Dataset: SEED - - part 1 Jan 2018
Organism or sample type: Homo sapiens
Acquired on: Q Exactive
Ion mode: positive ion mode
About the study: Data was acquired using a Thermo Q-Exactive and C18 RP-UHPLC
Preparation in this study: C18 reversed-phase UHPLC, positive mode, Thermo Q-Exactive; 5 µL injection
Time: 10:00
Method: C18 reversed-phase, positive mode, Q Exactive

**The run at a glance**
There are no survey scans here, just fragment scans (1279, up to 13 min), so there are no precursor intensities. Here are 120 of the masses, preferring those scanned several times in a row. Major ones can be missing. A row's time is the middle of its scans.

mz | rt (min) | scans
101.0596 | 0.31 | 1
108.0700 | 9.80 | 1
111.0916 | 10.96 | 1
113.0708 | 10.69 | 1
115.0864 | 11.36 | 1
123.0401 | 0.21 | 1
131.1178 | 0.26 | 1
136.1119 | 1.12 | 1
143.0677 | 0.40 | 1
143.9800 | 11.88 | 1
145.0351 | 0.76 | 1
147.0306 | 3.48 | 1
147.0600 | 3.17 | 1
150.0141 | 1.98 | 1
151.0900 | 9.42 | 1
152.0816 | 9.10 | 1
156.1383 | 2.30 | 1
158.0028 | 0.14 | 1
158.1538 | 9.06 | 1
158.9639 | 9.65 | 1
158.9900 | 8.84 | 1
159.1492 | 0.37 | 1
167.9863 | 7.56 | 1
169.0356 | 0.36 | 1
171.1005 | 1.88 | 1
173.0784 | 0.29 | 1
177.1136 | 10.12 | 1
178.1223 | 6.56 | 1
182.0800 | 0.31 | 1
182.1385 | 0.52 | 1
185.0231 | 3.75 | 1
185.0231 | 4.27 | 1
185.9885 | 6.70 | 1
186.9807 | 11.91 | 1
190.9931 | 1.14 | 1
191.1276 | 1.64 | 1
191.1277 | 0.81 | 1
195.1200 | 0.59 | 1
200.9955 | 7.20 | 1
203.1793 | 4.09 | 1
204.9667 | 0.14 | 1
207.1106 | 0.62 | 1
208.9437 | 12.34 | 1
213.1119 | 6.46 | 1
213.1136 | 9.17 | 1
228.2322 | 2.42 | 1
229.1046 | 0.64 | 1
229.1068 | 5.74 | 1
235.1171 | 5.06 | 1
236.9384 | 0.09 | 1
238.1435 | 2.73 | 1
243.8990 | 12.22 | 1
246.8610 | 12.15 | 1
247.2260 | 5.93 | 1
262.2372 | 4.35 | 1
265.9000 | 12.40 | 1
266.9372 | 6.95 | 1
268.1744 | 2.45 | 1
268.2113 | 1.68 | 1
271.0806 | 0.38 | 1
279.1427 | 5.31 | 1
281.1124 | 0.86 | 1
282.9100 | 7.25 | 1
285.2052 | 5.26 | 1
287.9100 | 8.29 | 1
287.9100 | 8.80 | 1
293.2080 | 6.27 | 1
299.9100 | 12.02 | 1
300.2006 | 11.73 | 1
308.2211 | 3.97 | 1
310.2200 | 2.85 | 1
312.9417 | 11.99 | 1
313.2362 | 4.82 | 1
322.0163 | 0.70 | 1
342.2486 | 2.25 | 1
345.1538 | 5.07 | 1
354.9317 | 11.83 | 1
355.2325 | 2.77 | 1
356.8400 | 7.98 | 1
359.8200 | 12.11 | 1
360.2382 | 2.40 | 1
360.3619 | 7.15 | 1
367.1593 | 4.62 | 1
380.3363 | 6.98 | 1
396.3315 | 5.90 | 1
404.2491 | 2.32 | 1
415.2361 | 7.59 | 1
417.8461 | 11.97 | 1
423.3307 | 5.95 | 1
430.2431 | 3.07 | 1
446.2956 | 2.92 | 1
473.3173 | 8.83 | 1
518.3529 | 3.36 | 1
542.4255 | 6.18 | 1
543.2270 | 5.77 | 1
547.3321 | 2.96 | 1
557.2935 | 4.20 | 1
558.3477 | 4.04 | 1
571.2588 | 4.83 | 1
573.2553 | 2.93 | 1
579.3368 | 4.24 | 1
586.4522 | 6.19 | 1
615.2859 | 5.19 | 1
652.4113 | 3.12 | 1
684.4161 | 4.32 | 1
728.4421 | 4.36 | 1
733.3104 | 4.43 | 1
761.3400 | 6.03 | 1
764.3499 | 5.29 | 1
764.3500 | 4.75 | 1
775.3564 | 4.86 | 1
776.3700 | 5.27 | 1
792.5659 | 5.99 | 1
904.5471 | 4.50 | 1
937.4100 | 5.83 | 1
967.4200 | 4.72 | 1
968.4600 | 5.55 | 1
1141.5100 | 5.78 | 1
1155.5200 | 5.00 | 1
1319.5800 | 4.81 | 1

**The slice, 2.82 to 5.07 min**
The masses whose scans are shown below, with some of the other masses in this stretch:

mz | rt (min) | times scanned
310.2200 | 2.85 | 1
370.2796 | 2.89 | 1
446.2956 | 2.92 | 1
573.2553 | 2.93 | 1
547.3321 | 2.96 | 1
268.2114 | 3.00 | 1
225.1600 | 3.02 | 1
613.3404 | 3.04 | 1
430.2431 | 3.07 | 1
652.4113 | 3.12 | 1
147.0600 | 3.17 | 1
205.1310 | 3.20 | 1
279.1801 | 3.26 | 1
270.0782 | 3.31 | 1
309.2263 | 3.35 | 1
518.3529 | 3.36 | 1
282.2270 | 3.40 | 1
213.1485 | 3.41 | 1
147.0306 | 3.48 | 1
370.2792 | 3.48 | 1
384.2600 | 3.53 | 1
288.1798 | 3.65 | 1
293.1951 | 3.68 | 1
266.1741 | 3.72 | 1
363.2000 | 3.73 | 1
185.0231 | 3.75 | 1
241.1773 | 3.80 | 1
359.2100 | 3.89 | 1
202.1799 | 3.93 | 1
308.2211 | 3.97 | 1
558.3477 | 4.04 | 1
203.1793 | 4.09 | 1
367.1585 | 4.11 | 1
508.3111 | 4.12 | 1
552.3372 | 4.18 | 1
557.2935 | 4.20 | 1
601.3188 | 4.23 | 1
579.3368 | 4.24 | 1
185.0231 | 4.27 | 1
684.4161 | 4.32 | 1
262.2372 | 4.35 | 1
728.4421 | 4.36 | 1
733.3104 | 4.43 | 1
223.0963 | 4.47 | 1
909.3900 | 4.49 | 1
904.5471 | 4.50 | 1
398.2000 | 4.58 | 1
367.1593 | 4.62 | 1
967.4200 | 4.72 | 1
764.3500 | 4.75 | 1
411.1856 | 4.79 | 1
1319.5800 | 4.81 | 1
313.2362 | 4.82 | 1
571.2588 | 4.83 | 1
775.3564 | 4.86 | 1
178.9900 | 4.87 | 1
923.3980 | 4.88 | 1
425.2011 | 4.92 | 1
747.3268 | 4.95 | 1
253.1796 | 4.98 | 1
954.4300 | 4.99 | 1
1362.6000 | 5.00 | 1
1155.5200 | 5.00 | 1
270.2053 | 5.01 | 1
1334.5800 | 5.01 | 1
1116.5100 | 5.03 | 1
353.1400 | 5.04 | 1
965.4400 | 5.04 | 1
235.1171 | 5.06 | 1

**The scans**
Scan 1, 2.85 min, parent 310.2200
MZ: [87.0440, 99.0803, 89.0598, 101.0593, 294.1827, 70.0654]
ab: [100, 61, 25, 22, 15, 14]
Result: Fragments with one fitting formula: 99.0803 C6H11O+, 89.0598 C4H9O2+, 87.0440 C4H7O2+, 70.0654 C4H8N+. Formula: undetermined. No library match.

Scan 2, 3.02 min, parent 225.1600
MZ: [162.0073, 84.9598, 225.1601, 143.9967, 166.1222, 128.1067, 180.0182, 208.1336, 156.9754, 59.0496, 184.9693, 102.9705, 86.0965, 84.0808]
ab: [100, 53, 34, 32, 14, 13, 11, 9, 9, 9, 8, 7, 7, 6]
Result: Composition C12H21N2O2+; not identified further. A better scan would help confirm this. Much of the strong signal is not assigned to this ion.

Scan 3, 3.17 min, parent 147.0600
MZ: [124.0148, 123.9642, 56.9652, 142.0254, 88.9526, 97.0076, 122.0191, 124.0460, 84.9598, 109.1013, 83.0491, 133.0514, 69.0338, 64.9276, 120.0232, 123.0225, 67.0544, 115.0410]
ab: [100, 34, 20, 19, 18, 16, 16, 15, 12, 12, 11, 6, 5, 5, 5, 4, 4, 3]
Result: Fragments with one fitting formula: 83.0491 C5H7O+, 69.0338 C4H5O+. Formula: undetermined. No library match.

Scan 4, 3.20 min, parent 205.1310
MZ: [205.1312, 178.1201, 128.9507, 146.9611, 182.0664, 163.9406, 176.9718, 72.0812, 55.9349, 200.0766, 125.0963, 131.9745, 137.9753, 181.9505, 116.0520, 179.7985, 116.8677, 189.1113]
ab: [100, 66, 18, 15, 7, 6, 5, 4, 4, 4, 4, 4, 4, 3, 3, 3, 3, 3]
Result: Composition C10H18N2NaO+; not identified further. A better scan would help confirm this.
Peak assignments:
  72.0812 C4H10N+
  125.0963 C8H13O+ (C2H5N2Na lost)
  178.1201 C9H17NNaO+ (HCN lost)
  205.1312 precursor

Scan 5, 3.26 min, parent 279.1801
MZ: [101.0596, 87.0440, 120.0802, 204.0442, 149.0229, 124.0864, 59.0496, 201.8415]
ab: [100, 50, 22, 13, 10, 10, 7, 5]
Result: Formula candidates: C13H27O6+, score 0.54. If right, neutral C13H26O6, [M+H]+. Assuming C13H27O6+: peaks explained: 101.0596 C5H9O2+, 87.0440 C4H7O2+, 59.0496 C3H7O+. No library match.

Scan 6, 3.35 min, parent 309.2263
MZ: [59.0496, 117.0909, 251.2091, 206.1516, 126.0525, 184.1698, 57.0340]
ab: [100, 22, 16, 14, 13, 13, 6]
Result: C15H33O6+; most likely C15H32O6 as [M+H]+. No structure assigned. Class: Organooxygen compounds.
Peak assignments:
  57.0340 C3H5O+
  59.0496 C3H7O+
  117.0909 C6H13O2+
Chance of each structure for C15H32O6 [M+H]+:
  PPG (5), CC(O)COC(C)COC(C)COC(C)COC(C)CO: 0.10
  other: 0.90

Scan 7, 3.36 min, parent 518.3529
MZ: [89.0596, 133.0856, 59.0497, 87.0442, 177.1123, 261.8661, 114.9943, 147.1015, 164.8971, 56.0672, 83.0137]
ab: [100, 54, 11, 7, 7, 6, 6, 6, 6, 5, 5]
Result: C23H52NO11+; most likely C23H48O11 as [M+NH4]+. No structure assigned. Class: Organooxygen compounds.
Peak assignments:
  59.0497 C3H7O+
  83.0137 C4H3O2+
  87.0442 C4H7O2+
  89.0596 C4H9O2+
  133.0856 C6H13O3+
  147.1015 C7H15O3+
  177.1123 C8H17O4+

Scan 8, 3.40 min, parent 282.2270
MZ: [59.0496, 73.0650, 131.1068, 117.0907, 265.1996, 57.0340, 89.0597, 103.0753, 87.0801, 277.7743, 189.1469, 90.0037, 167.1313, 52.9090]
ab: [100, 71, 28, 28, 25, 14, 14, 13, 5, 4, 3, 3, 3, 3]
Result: C13H32NO5+; most likely C13H28O5 as [M+NH4]+. No structure assigned.
Peak assignments:
  57.0340 C3H5O+
  59.0496 C3H7O+
  73.0650 C4H9O+
  87.0801 C5H11O+
  89.0597 C4H9O2+
  103.0753 C5H11O2+
  117.0907 C6H13O2+
  131.1068 C7H15O2+
  265.1996 C13H29O5+ (NH3 lost)
Chance of each structure for C13H28O5 [M+NH4]+:
  3-[3-[3-(3-methoxypropoxy)propoxy]propoxy]propan-1-ol, COCCCOCCCOCCCOCCCO: 0.13
  CCOCCOCCCOCCCOCCOC (in silico): 0.05
  COCCCOCCCOCCCOCCOC (in silico): 0.03
  other: 0.79

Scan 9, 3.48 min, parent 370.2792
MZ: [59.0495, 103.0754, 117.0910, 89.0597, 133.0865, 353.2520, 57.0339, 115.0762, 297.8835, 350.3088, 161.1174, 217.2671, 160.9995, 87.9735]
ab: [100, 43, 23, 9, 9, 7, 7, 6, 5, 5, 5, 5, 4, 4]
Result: C17H40NO7+; most likely C17H36O7 as [M+NH4]+. No structure assigned. Class: Organooxygen compounds.
Peak assignments:
  57.0339 C3H5O+
  59.0495 C3H7O+
  89.0597 C4H9O2+
  103.0754 C5H11O2+
  115.0762 C6H11O2+
  117.0910 C6H13O2+
  133.0865 C6H13O3+
  161.1174 C8H17O3+
  353.2520 C17H37O7+ (NH3 lost)
Chance of each structure for C17H36O7 [M+NH4]+:
  CC(O)COC(C)COC(C)COC(C)COC(C)COCCO (in silico): 0.10
  CC(CO)OCC(C)OCC(C)OCC(C)OCC(C)OCCO (in silico): 0.03
  other: 0.87

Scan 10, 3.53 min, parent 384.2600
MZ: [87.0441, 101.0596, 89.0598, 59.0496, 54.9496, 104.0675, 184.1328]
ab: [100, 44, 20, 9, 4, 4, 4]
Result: C17H38NO8+; most likely C17H34O8 as [M+NH4]+. No structure assigned.
Peak assignments:
  59.0496 C3H7O+
  87.0441 C4H7O2+
  89.0598 C4H9O2+
  101.0596 C5H9O2+
Chance of each structure for C17H34O8 [M+NH4]+:
  CC(=O)OCCOCCOCCOCCOCCOCCOC(C)C: 0.18
  other: 0.82

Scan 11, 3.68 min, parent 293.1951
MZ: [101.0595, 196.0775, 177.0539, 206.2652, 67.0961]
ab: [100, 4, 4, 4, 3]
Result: C14H29O6+; most likely C14H28O6 as [M+H]+. No structure assigned.
Peak assignments:
  101.0595 C5H9O2+

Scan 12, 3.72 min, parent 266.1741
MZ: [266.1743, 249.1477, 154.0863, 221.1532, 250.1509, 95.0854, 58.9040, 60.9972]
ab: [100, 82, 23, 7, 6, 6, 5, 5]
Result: C15H24NO3+; most likely C15H23NO3 as [M+H]+. No structure assigned.
Peak assignments:
  95.0854 C7H11+
  154.0863 C8H12NO2+
  221.1532 C14H21O2+ (CH3NO lost)
  249.1477 C15H21O3+ (NH3 lost)
  266.1743 precursor

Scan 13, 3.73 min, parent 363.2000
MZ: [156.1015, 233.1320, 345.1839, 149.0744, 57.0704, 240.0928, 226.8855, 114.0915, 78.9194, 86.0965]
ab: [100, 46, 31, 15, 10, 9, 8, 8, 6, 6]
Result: Fragments with one fitting formula: 114.0915 C6H12NO+, 86.0965 C5H12N+, 57.0704 C4H9+. Formula: undetermined. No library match.

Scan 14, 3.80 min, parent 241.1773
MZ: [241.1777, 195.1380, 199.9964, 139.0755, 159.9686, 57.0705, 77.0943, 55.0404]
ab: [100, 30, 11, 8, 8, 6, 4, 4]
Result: Composition C12H26NaO3+; not identified further. Another ion of the same compound would help confirm this.

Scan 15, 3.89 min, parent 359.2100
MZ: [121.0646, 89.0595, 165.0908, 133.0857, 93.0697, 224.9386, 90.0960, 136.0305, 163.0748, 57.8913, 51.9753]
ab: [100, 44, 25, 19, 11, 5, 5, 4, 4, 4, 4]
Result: Fragments with one fitting formula: 133.0857 C6H13O3+, 121.0646 C8H9O+, 93.0697 C7H9+, 89.0595 C4H9O2+. Formula: undetermined. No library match.

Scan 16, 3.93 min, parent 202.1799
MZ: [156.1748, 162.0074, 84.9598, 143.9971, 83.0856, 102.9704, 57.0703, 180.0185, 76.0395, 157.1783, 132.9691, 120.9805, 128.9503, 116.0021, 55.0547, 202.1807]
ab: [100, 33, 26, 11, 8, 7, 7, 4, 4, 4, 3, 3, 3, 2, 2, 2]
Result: C11H24NO2+; most likely C11H23NO2 as [M+H]+. No structure assigned. Class: Carboxylic acids and derivatives.
Peak assignments:
  57.0703 C4H9+
  76.0395 C2H6NO2+
  83.0856 C6H11+
  156.1748 C10H22N+ (CH2O2 lost)
  202.1807 precursor
Chance of each structure for C11H23NO2 [M+H]+:
  2-aminoundecanoic acid, CCCCCCCCCC(N)C(=O)O: 0.45
  CC(C)CCCCCCC(N)C(=O)O (in silico): 0.07
  other: 0.48

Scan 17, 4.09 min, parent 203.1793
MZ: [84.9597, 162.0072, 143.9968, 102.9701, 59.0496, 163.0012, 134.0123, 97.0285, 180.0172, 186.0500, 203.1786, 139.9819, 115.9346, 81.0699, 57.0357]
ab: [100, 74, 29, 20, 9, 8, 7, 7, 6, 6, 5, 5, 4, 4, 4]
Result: Composition C15H23+; not identified further. Possibly formed in the source. Much of the strong signal is not assigned to this ion.

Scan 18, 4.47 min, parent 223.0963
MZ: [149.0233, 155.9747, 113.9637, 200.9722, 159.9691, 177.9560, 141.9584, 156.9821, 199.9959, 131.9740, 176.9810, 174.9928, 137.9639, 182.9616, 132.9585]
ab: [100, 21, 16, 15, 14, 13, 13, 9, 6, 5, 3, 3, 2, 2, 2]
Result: Likely Diethyl phthalate, CCOC(=O)c1ccccc1C(=O)OCC or a close isomer (C12H14O4, [M+H]+). Class: Benzene and substituted derivatives.
Peak assignments:
  149.0233 C8H5O3+ (C4H10O lost)
Chance of each structure for C12H14O4 [M+H]+:
  Diethyl phthalate, CCOC(=O)c1ccccc1C(=O)OCC: 0.46
  other: 0.54

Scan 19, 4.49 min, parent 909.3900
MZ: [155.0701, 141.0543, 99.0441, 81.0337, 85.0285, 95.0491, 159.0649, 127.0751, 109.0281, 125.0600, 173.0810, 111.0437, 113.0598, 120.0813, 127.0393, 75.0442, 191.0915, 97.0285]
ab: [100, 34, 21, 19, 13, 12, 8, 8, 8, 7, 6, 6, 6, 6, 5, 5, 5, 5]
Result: Fragments with one fitting formula: 155.0701 C8H11O3+, 141.0543 C7H9O3+, 127.0751 C7H11O2+, 127.0393 C6H7O3+, 125.0600 C7H9O2+, 120.0813 C8H10N+, 113.0598 C6H9O2+, 99.0441 C5H7O2+, 95.0491 C6H7O+, 85.0285 C4H5O2+, 81.0337 C5H5O+, 75.0442 C3H7O2+. Formula: undetermined. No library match.

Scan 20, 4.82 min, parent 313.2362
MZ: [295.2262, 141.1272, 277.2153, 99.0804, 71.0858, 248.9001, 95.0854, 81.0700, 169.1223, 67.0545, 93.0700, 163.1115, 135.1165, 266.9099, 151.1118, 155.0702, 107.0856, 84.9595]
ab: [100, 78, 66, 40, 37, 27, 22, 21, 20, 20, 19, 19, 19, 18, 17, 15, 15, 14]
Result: Tentative composition C18H33O4+.
Peak assignments:
  67.0545 C5H7+
  71.0858 C5H11+
  81.0700 C6H9+
  93.0700 C7H9+
  95.0854 C7H11+
  99.0804 C6H11O+
  107.0856 C8H11+
  135.1165 C10H15+
  141.1272 C9H17O+
  151.1118 C10H15O+
  155.0702 C8H11O3+
  163.1115 C11H15O+
  169.1223 C10H17O2+
  277.2153 C18H29O2+ (2 H2O lost)
  295.2262 C18H31O3+ (H2O lost)
Chance of each structure for C18H32O4 [M+H]+:
  CCCCCC(=O)CCCC(=O)CCCCCCCC(=O)O (in silico): 0.09
  other: 0.91

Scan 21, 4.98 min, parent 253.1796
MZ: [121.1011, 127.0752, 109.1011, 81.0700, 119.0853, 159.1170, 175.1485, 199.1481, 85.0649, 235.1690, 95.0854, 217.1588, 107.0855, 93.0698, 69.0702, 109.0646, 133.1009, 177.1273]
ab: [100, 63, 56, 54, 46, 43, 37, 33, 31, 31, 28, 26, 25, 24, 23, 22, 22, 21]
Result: C15H25O3+; most likely C15H24O3 as [M+H]+. No structure assigned.
Peak assignments:
  69.0702 C5H9+
  81.0700 C6H9+
  85.0649 C5H9O+
  93.0698 C7H9+
  95.0854 C7H11+
  107.0855 C8H11+
  109.0646 C7H9O+
  109.1011 C8H13+
  119.0853 C9H11+
  121.1011 C9H13+
  127.0752 C7H11O2+
  133.1009 C10H13+
  159.1170 C12H15+
  175.1485 C13H19+ (C2H6O3 lost)
  177.1273 C12H17O+ (C3H8O2 lost)
  199.1481 C15H19+ (3 H2O lost)
  217.1588 C15H21O+ (2 H2O lost)
  235.1690 C15H23O2+ (H2O lost)
Chance of each structure for C15H24O3 [M+H]+:
  tricinonoic acid, C=C(C=CC(CCC(C)=O)C(C)C)CCC(=O)O: 0.15
  7-methylidene-10-oxo-4-propan-2-ylundec-5-enoic acid, C=C(C=CC(CCC(=O)O)C(C)C)CCC(C)=O: 0.08
  other: 0.77

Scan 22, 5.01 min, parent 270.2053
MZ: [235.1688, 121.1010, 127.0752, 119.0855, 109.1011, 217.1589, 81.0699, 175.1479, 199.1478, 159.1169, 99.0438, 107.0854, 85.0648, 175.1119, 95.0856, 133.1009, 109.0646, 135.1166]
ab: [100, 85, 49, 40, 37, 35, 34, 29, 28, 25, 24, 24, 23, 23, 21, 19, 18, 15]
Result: Elutes with scan 21, and the two masses fit one molecule, C15H24O3, as [M+H]+ there and [M+NH4]+ here. That would make the ion C15H28NO3+.
Peak assignments:
  81.0699 C6H9+
  85.0648 C5H9O+
  95.0856 C7H11+
  99.0438 C5H7O2+
  107.0854 C8H11+
  109.0646 C7H9O+
  109.1011 C8H13+
  119.0855 C9H11+
  121.1010 C9H13+
  127.0752 C7H11O2+
  133.1009 C10H13+
  135.1166 C10H15+
  159.1169 C12H15+
  175.1119 C12H15O+
  175.1479 C13H19+
  199.1478 C15H19+
  217.1589 C15H21O+ (2 H2O + NH3 lost)
  235.1688 C15H23O2+ (H2O + NH3 lost)

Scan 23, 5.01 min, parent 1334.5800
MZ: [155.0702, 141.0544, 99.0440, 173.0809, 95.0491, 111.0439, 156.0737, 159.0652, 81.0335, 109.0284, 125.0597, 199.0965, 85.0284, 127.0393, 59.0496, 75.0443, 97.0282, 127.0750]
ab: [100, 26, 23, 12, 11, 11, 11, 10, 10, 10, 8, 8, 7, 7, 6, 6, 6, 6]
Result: Fragments with one fitting formula: 159.0652 C7H11O4+, 155.0702 C8H11O3+, 141.0544 C7H9O3+, 127.0393 C6H7O3+, 125.0597 C7H9O2+, 111.0439 C6H7O2+, 109.0284 C6H5O2+, 99.0440 C5H7O2+, 97.0282 C5H5O2+, 95.0491 C6H7O+, 85.0284 C4H5O2+, 81.0335 C5H5O+, 75.0443 C3H7O2+, 59.0496 C3H7O+. Formula: undetermined. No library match.

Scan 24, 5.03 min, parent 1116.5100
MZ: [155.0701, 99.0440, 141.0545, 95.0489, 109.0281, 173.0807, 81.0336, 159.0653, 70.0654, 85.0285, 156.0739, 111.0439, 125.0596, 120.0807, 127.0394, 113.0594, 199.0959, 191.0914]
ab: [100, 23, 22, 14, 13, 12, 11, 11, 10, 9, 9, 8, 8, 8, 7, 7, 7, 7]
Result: Fragments with one fitting formula: 155.0701 C8H11O3+, 141.0545 C7H9O3+, 127.0394 C6H7O3+, 125.0596 C7H9O2+, 120.0807 C8H10N+, 111.0439 C6H7O2+, 99.0440 C5H7O2+, 95.0489 C6H7O+, 85.0285 C4H5O2+, 81.0336 C5H5O+, 70.0654 C4H8N+. Formula: undetermined. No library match.

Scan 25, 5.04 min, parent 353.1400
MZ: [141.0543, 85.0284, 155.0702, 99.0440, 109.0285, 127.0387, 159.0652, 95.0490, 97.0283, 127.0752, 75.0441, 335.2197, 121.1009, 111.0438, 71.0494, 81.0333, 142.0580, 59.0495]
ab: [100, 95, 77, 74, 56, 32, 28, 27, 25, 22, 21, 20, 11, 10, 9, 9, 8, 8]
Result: Fragments with one fitting formula: 159.0652 C7H11O4+, 155.0702 C8H11O3+, 141.0543 C7H9O3+, 127.0752 C7H11O2+, 127.0387 C6H7O3+, 121.1009 C9H13+, 111.0438 C6H7O2+, 109.0285 C6H5O2+, 99.0440 C5H7O2+, 97.0283 C5H5O2+, 95.0490 C6H7O+, 85.0284 C4H5O2+, 81.0333 C5H5O+, 75.0441 C3H7O2+, 71.0494 C4H7O+, 59.0495 C3H7O+. Formula: undetermined. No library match.

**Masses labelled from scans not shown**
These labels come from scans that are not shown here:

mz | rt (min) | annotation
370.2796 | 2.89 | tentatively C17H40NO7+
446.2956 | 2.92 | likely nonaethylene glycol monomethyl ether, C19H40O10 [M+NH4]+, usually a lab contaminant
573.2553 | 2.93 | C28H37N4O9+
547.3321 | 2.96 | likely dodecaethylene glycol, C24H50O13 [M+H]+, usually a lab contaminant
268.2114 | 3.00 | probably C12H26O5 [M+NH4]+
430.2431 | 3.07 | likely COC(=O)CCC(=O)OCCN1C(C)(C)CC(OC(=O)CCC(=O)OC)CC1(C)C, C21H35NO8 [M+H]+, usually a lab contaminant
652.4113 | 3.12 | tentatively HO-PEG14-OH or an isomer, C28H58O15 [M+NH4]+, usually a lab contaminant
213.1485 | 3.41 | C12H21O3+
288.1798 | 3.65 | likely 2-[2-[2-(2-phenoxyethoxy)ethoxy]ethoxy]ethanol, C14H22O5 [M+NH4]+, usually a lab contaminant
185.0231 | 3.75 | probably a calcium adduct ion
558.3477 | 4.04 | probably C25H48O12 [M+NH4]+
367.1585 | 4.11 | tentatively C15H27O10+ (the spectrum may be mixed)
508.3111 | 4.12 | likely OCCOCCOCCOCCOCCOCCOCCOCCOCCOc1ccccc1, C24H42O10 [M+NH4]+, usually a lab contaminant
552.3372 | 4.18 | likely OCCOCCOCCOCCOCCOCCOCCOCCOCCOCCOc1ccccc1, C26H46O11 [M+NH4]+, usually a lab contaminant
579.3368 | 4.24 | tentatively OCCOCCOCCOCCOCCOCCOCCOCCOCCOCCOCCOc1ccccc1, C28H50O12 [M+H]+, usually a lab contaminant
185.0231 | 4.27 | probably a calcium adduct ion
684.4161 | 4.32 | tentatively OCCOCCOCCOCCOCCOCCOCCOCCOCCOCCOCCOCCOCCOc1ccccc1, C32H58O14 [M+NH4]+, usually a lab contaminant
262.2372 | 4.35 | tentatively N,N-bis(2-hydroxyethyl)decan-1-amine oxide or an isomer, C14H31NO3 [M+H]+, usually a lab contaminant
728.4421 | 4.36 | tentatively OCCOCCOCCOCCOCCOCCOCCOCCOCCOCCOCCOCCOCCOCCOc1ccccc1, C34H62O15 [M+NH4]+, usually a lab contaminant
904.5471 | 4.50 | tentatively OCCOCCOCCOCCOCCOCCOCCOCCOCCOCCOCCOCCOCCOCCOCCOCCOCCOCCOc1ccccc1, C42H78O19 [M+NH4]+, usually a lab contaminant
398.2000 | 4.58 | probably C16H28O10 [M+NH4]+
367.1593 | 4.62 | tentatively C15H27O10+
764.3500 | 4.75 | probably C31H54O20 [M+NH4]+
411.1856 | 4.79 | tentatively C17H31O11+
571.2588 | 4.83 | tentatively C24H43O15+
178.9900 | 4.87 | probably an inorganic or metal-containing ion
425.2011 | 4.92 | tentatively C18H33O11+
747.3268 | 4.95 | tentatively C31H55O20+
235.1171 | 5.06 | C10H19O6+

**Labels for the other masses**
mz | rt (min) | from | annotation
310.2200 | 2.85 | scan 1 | unlabelled
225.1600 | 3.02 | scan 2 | probably C12H21N2O2+ (the spectrum may be mixed)
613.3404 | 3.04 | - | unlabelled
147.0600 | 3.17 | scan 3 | unlabelled
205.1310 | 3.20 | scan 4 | probably C10H18N2NaO+
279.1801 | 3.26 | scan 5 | unlabelled
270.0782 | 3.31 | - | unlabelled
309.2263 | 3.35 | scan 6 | probably C15H32O6 [M+H]+
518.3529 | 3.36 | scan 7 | probably C23H48O11 [M+NH4]+
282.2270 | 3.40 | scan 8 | probably C13H28O5 [M+NH4]+
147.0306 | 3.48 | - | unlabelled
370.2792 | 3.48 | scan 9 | probably C17H36O7 [M+NH4]+
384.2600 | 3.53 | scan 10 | probably C17H34O8 [M+NH4]+
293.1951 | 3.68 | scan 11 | probably C14H28O6 [M+H]+
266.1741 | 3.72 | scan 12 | probably C15H23NO3 [M+H]+
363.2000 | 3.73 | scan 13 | unlabelled
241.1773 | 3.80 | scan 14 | probably C12H26NaO3+
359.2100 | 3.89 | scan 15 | unlabelled
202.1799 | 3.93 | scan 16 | probably C11H23NO2 [M+H]+
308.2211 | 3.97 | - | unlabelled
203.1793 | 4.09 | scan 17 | probably C15H23+ (the spectrum may be mixed)
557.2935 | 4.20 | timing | probably [M+Na]+ of the molecule that gives 552.3372 (likely OCCOCCOCCOCCOCCOCCOCCOCCOCCOCCOc1ccccc1), usually a lab contaminant
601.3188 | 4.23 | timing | probably [M+Na]+ of the molecule that gives 579.3368 (tentatively OCCOCCOCCOCCOCCOCCOCCOCCOCCOCCOCCOc1ccccc1), usually a lab contaminant
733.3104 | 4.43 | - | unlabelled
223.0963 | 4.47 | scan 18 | likely Diethyl phthalate or an isomer, C12H14O4 [M+H]+, usually a lab contaminant
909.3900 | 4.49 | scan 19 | unlabelled
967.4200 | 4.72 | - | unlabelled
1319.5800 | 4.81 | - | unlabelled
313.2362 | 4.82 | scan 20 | tentatively C18H33O4+
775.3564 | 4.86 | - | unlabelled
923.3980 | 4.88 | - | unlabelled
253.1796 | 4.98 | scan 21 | probably C15H24O3 [M+H]+
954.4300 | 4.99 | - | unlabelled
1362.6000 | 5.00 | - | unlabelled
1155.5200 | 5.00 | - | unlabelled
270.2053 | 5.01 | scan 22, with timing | probably [M+NH4]+ of the molecule that gives 253.1796 (C15H24O3)
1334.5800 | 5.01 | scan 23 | unlabelled
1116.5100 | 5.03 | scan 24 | unlabelled
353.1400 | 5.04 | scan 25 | unlabelled
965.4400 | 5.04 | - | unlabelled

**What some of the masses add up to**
- At 4.18 min, 2 masses probably come from one molecule, likely OCCOCCOCCOCCOCCOCCOCCOCCOCCOCCOc1ccccc1 (C26H46O11), usually a lab contaminant: 552.3372 [M+NH4]+ and 557.2935 [M+Na]+.
- At 4.24 min, 2 masses probably come from one molecule, tentatively OCCOCCOCCOCCOCCOCCOCCOCCOCCOCCOCCOc1ccccc1 (C28H50O12), usually a lab contaminant: 579.3368 [M+H]+ and 601.3188 [M+Na]+.
- At 4.98 min, 2 masses probably come from one molecule, C15H24O3: 253.1796 [M+H]+ and 270.2053 [M+NH4]+.